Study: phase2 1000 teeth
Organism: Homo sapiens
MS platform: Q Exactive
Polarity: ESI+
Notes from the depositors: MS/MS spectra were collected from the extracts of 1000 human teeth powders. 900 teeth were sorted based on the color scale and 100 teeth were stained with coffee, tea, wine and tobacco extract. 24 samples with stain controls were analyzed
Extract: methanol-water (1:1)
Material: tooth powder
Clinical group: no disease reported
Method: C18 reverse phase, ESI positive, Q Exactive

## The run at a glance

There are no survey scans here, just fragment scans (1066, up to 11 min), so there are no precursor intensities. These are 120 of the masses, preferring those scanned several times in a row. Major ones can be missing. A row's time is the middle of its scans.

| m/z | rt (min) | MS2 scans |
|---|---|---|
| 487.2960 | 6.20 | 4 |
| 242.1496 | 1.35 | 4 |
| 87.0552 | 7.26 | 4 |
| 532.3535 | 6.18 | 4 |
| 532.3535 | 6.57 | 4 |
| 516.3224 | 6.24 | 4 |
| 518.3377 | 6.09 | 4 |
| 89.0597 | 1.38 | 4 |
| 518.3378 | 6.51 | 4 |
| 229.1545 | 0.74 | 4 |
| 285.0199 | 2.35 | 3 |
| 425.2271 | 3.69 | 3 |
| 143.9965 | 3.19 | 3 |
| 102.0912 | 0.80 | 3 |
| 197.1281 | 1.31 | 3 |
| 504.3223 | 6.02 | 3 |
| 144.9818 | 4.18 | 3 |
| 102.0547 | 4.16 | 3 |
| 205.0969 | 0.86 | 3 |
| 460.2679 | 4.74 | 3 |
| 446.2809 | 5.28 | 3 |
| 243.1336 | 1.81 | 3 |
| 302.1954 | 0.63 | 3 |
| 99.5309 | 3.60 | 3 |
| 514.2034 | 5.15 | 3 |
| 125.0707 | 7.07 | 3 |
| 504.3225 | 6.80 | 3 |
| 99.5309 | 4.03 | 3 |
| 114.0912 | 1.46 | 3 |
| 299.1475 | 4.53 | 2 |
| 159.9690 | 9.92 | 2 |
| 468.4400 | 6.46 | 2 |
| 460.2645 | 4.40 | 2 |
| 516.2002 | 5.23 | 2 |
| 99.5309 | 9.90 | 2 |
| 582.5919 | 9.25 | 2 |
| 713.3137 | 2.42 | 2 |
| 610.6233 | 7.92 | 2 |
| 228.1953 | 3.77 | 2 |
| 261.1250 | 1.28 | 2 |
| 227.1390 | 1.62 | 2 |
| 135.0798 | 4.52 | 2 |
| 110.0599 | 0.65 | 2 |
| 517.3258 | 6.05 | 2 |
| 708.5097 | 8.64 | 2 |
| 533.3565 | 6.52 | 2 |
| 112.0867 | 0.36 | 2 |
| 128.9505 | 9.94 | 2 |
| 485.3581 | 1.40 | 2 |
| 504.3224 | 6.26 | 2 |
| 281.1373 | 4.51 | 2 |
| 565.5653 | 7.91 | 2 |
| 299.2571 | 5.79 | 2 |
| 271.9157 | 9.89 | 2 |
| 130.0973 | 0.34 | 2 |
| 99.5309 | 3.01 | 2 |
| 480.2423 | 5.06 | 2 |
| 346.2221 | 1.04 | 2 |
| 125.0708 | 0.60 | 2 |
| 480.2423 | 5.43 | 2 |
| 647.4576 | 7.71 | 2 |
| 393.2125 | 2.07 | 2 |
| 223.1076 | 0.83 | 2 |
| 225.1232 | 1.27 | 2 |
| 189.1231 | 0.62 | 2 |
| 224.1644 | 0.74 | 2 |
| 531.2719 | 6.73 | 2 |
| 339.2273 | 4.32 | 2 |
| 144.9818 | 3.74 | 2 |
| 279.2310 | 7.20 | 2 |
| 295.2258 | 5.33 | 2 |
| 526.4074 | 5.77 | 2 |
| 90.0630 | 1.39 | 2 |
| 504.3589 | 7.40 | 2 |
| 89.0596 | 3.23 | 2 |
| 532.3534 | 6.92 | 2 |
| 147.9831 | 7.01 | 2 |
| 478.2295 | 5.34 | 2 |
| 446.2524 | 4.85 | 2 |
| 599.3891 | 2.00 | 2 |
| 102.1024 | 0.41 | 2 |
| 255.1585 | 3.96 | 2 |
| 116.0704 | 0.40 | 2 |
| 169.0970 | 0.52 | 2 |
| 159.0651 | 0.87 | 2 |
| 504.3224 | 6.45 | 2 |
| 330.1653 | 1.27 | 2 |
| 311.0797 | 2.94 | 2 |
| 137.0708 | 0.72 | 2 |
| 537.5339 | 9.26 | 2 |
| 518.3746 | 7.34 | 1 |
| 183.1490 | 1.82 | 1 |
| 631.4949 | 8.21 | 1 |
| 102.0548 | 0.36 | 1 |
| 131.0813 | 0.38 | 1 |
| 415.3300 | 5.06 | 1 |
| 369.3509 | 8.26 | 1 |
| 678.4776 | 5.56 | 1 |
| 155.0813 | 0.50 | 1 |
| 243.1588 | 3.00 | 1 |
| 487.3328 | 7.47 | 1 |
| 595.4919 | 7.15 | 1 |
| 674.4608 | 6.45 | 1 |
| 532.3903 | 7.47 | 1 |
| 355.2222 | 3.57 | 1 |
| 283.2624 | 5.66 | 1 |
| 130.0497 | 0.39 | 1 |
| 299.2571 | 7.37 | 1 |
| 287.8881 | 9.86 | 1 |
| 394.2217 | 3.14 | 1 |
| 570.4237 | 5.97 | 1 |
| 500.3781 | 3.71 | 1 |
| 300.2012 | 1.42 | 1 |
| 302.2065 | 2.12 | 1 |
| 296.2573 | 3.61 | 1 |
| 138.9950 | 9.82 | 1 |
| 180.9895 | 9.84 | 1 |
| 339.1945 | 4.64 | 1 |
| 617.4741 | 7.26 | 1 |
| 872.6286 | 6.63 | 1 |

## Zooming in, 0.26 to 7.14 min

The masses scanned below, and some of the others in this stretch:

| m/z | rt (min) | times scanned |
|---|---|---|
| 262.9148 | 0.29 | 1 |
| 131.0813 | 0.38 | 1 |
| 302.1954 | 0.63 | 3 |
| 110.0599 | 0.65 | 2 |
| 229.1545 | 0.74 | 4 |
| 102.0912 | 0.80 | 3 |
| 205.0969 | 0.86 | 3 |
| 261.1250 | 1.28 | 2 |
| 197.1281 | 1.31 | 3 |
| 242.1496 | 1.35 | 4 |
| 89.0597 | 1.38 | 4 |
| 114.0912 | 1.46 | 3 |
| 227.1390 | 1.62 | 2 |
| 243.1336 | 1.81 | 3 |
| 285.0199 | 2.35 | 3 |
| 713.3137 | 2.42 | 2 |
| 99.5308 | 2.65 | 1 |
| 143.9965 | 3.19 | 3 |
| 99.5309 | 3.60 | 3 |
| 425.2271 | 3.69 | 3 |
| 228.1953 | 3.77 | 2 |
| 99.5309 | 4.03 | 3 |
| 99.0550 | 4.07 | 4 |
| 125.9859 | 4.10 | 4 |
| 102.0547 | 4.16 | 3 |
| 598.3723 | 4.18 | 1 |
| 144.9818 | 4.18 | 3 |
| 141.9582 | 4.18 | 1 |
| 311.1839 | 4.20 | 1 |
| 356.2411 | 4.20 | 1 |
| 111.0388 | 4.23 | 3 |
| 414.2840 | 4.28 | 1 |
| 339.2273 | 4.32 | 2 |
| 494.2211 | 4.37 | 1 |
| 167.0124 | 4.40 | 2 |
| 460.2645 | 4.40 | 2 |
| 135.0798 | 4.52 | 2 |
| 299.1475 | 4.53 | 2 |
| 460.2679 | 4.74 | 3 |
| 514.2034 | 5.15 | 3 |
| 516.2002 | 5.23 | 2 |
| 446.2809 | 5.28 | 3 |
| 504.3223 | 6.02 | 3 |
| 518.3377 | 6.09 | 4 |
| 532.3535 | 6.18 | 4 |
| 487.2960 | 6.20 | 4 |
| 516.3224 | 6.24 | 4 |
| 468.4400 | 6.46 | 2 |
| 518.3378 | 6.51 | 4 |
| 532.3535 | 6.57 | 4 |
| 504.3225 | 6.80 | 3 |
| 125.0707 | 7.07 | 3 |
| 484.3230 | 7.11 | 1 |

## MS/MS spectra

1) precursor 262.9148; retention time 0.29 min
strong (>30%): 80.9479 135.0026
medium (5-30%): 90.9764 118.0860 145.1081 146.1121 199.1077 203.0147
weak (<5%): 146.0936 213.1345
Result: Ion formula probably C6H3Cl3N2NaO2+. Some main peaks are unassigned, so the spectrum may be mixed.

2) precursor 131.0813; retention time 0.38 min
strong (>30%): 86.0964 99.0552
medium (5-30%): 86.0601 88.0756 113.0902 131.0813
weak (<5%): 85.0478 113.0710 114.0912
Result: Ion C5H11N2O2+, likely [M+H]+ of C5H10N2O2; structure open. Some main peaks are unassigned, so the spectrum may be mixed.

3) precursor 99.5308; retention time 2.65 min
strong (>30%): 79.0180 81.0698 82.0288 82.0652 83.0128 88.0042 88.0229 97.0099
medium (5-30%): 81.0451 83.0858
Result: No confident formula. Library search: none.

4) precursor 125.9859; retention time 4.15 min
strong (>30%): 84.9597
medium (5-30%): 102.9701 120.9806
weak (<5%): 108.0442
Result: Probably not a sample metabolite as such: calcium adduct ion, CaC3H4NO2+. Confidence 0.65.

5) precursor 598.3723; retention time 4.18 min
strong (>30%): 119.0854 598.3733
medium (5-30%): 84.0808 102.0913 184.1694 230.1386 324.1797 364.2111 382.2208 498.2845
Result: Ranked ion formulas (unconfirmed): C35H52NO7+ 0.76. If C35H52NO7+: fragments: 498.2845 C29H40NO6+, 382.2208 C20H32NO6+, 364.2111 C20H30NO5+, 324.1797 C17H26NO5+, 230.1386 C11H20NO4+, 184.1694 C11H22NO+, 119.0854 C9H11+, 102.0913 C5H12NO+, 84.0808 C5H10N+. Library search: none.

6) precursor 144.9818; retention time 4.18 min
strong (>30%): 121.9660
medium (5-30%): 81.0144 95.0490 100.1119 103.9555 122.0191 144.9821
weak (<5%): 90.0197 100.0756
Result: Reads as inorganic or metal-containing ion. Confidence 0.80.

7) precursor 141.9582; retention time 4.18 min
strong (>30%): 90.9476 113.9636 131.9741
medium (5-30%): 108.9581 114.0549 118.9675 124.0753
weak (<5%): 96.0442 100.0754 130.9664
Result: Probably not a sample metabolite as such: iron adduct ion, FeC3H4NO2+. Confidence 0.97.

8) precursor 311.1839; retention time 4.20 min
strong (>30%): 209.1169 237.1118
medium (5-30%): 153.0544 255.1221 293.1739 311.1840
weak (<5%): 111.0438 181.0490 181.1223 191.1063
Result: Ion formula probably C17H27O5+. Confidence 0.83.
Peak formulas, by exact mass: 153.0544: C8H9O3+; 181.0490: C9H9O4+; 191.1063: C12H15O2+; 209.1169: C12H17O3+; 237.1118: C13H17O4+ (C4H10O lost); 255.1221: C13H19O5+ (C4H8 lost); 293.1739: C17H25O4+ (H2O lost); 311.1840: C17H27O5+ precursor

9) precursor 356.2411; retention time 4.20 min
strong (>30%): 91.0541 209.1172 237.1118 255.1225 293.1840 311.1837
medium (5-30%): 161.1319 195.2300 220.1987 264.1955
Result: Ion C19H34NO5+, likely [M+NH4]+ of C19H30O5; structure open. A better scan would help confirm this. Confidence 0.71.
Peak formulas, by exact mass: 91.0541: C7H7+; 161.1319: C12H17+; 209.1172: C12H17O3+; 255.1225: C13H19O5+; 264.1955: C16H26NO2+ (C3H8O3 lost); 311.1837: C17H27O5+ (C2H7N lost)

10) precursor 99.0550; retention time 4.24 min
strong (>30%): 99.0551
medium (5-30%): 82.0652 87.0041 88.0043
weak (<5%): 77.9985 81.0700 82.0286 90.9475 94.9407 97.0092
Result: Ion C4H7N2O+, likely [M+H]+ of C4H6N2O; structure open.

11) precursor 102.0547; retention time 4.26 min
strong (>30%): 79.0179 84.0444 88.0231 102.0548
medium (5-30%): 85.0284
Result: Ion C4H8NO2+, likely [M+H]+ of C4H7NO2; structure open.

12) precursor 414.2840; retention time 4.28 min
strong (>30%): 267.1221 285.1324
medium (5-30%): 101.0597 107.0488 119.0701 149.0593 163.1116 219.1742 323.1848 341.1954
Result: Ion formula C22H40NO6+; adduct and structure open. Some main peaks are unassigned, so the spectrum may be mixed.

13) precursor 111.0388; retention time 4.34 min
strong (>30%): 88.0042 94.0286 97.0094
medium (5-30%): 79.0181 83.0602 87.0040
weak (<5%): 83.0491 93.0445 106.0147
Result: No confident formula. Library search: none.

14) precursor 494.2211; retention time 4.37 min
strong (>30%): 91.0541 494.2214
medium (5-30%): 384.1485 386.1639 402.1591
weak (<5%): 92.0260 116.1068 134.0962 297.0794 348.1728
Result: Fragments with one fitting formula: 91.0541 C7H7+. Often a marker: 91.0541 (benzyl or tropylium); isomers are possible. Ranked ion formulas (unconfirmed): C25H36NO7S+ 0.11. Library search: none.

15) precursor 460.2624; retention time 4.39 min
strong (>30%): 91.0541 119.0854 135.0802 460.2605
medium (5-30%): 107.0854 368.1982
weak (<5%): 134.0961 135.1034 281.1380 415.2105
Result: Fragments with one fitting formula: 135.0802 C9H11O+, 119.0854 C9H11+, 107.0854 C8H11+, 91.0541 C7H7+. Often a marker: 91.0541 (benzyl or tropylium); isomers are possible. No confident formula. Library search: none.

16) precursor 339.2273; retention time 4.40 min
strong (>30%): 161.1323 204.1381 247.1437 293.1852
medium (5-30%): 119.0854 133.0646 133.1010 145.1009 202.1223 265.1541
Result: Ion C18H31N2O4+, likely [M+H]+ of C18H30N2O4; structure open. Confidence 0.72.
Peak formulas, by exact mass: 119.0854: C9H11+; 133.0646: C9H9O+; 133.1010: C10H13+; 145.1009: C11H13+; 161.1323: C12H17+; 204.1381: C13H18NO+; 265.1541: C14H21N2O3+ (C4H10O lost); 293.1852: C16H25N2O3+ (C2H6O lost)

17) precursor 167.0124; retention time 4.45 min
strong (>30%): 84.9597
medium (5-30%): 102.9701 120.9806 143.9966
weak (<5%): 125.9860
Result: Reads as inorganic or metal-containing ion. Confidence 0.80.

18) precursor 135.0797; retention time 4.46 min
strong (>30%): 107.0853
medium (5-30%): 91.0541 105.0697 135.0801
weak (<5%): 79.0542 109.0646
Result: Ion C9H11O+, likely [M+H]+ of C9H10O; structure open. Confidence 0.88. Likely class: Benzene and substituted derivatives.
Peak formulas, by exact mass: 91.0541: C7H7+ (C2H4O lost); 105.0697: C8H9+ (CH2O lost); 107.0853: C8H11+ (CO lost); 109.0646: C7H9O+ (C2H2 lost); 135.0801: C9H11O+ precursor
Possible structures for C9H10O [M+H]+ (probability): 3,4-Dimethylbenzaldehyde, Cc1ccc(C=O)cc1C: 0.15; 2,4-Dimethylbenzaldehyde, Cc1ccc(C=O)c(C)c1: 0.07; 3,5-Dimethylbenzaldehyde, Cc1cc(C)cc(C=O)c1: 0.04; other: 0.74

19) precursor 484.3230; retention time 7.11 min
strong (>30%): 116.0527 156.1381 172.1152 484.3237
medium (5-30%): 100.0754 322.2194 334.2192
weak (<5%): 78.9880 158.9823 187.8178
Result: Ranked ion formulas (unconfirmed): C30H46NO2S+ 0.53. If C30H46NO2S+: peaks explained: 334.2192 C20H32NOS+, 322.2194 C19H32NOS+, 172.1152 C9H18NS+, 156.1381 C9H18NO+, 116.0527 C5H10NS+, 100.0754 C5H10NO+. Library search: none.

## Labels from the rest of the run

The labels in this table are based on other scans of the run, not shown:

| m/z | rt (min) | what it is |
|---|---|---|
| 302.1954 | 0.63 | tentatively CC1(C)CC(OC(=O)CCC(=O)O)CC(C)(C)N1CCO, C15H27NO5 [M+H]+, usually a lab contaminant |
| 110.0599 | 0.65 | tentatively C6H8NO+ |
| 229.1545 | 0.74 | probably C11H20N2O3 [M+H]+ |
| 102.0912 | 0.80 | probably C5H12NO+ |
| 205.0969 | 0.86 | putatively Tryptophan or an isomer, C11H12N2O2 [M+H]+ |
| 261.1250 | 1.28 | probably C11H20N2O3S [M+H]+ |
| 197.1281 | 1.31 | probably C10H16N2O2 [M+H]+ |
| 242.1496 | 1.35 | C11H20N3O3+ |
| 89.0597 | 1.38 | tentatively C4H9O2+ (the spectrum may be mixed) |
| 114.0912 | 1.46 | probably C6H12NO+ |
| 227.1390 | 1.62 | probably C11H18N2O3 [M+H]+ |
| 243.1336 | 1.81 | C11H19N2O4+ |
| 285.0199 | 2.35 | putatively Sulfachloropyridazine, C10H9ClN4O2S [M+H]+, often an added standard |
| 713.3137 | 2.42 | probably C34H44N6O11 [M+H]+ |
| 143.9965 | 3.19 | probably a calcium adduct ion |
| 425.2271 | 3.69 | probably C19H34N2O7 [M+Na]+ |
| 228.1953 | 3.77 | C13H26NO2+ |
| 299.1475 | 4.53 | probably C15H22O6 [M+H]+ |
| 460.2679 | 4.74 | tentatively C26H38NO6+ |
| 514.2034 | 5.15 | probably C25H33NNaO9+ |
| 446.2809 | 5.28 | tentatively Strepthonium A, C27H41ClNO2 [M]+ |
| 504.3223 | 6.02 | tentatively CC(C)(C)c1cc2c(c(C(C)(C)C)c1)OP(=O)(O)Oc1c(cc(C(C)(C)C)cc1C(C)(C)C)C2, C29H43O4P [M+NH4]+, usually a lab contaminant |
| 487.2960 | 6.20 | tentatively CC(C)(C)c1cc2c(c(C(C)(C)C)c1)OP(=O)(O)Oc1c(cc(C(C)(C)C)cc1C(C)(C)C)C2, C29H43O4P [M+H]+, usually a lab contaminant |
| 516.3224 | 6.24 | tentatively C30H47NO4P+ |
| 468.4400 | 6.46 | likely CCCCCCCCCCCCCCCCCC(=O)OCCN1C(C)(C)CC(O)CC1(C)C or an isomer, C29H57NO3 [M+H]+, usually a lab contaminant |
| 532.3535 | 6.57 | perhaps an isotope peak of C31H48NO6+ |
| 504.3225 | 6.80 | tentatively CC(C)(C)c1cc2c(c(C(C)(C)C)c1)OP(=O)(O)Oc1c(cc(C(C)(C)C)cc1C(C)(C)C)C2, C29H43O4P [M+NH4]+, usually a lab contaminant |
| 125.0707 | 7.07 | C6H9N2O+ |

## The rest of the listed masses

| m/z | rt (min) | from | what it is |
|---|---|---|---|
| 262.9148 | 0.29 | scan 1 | tentatively C6H3Cl3N2NaO2+ (the spectrum may be mixed) |
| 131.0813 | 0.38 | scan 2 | probably C5H10N2O2 [M+H]+ (the spectrum may be mixed) |
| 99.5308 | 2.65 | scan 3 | no label |
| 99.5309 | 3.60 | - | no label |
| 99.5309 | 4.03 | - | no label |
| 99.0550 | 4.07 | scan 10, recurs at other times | probably C4H6N2O [M+H]+ (perhaps background, or a peak's tail) |
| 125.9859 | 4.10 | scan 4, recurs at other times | probably a calcium adduct ion (perhaps background, or a peak's tail) |
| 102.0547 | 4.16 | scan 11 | probably C4H7NO2 [M+H]+ |
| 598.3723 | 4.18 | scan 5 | no label |
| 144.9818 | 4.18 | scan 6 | probably an inorganic or metal-containing ion |
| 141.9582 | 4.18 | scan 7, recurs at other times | probably an iron adduct ion (perhaps background, or a peak's tail) |
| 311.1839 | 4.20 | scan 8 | tentatively C17H27O5+ |
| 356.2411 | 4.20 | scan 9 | probably C19H30O5 [M+NH4]+ |
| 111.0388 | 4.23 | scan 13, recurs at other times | no label (perhaps background, or a peak's tail) |
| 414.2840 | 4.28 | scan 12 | probably C22H40NO6+ (the spectrum may be mixed) |
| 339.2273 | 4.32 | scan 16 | probably C18H30N2O4 [M+H]+ |
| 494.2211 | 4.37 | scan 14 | no label |
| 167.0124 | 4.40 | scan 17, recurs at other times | probably an inorganic or metal-containing ion (perhaps background, or a peak's tail) |
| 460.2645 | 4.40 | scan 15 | no label |
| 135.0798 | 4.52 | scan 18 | probably C9H10O [M+H]+ |
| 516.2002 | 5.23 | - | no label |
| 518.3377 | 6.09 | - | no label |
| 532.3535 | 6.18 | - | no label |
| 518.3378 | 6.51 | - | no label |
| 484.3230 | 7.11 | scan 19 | no label |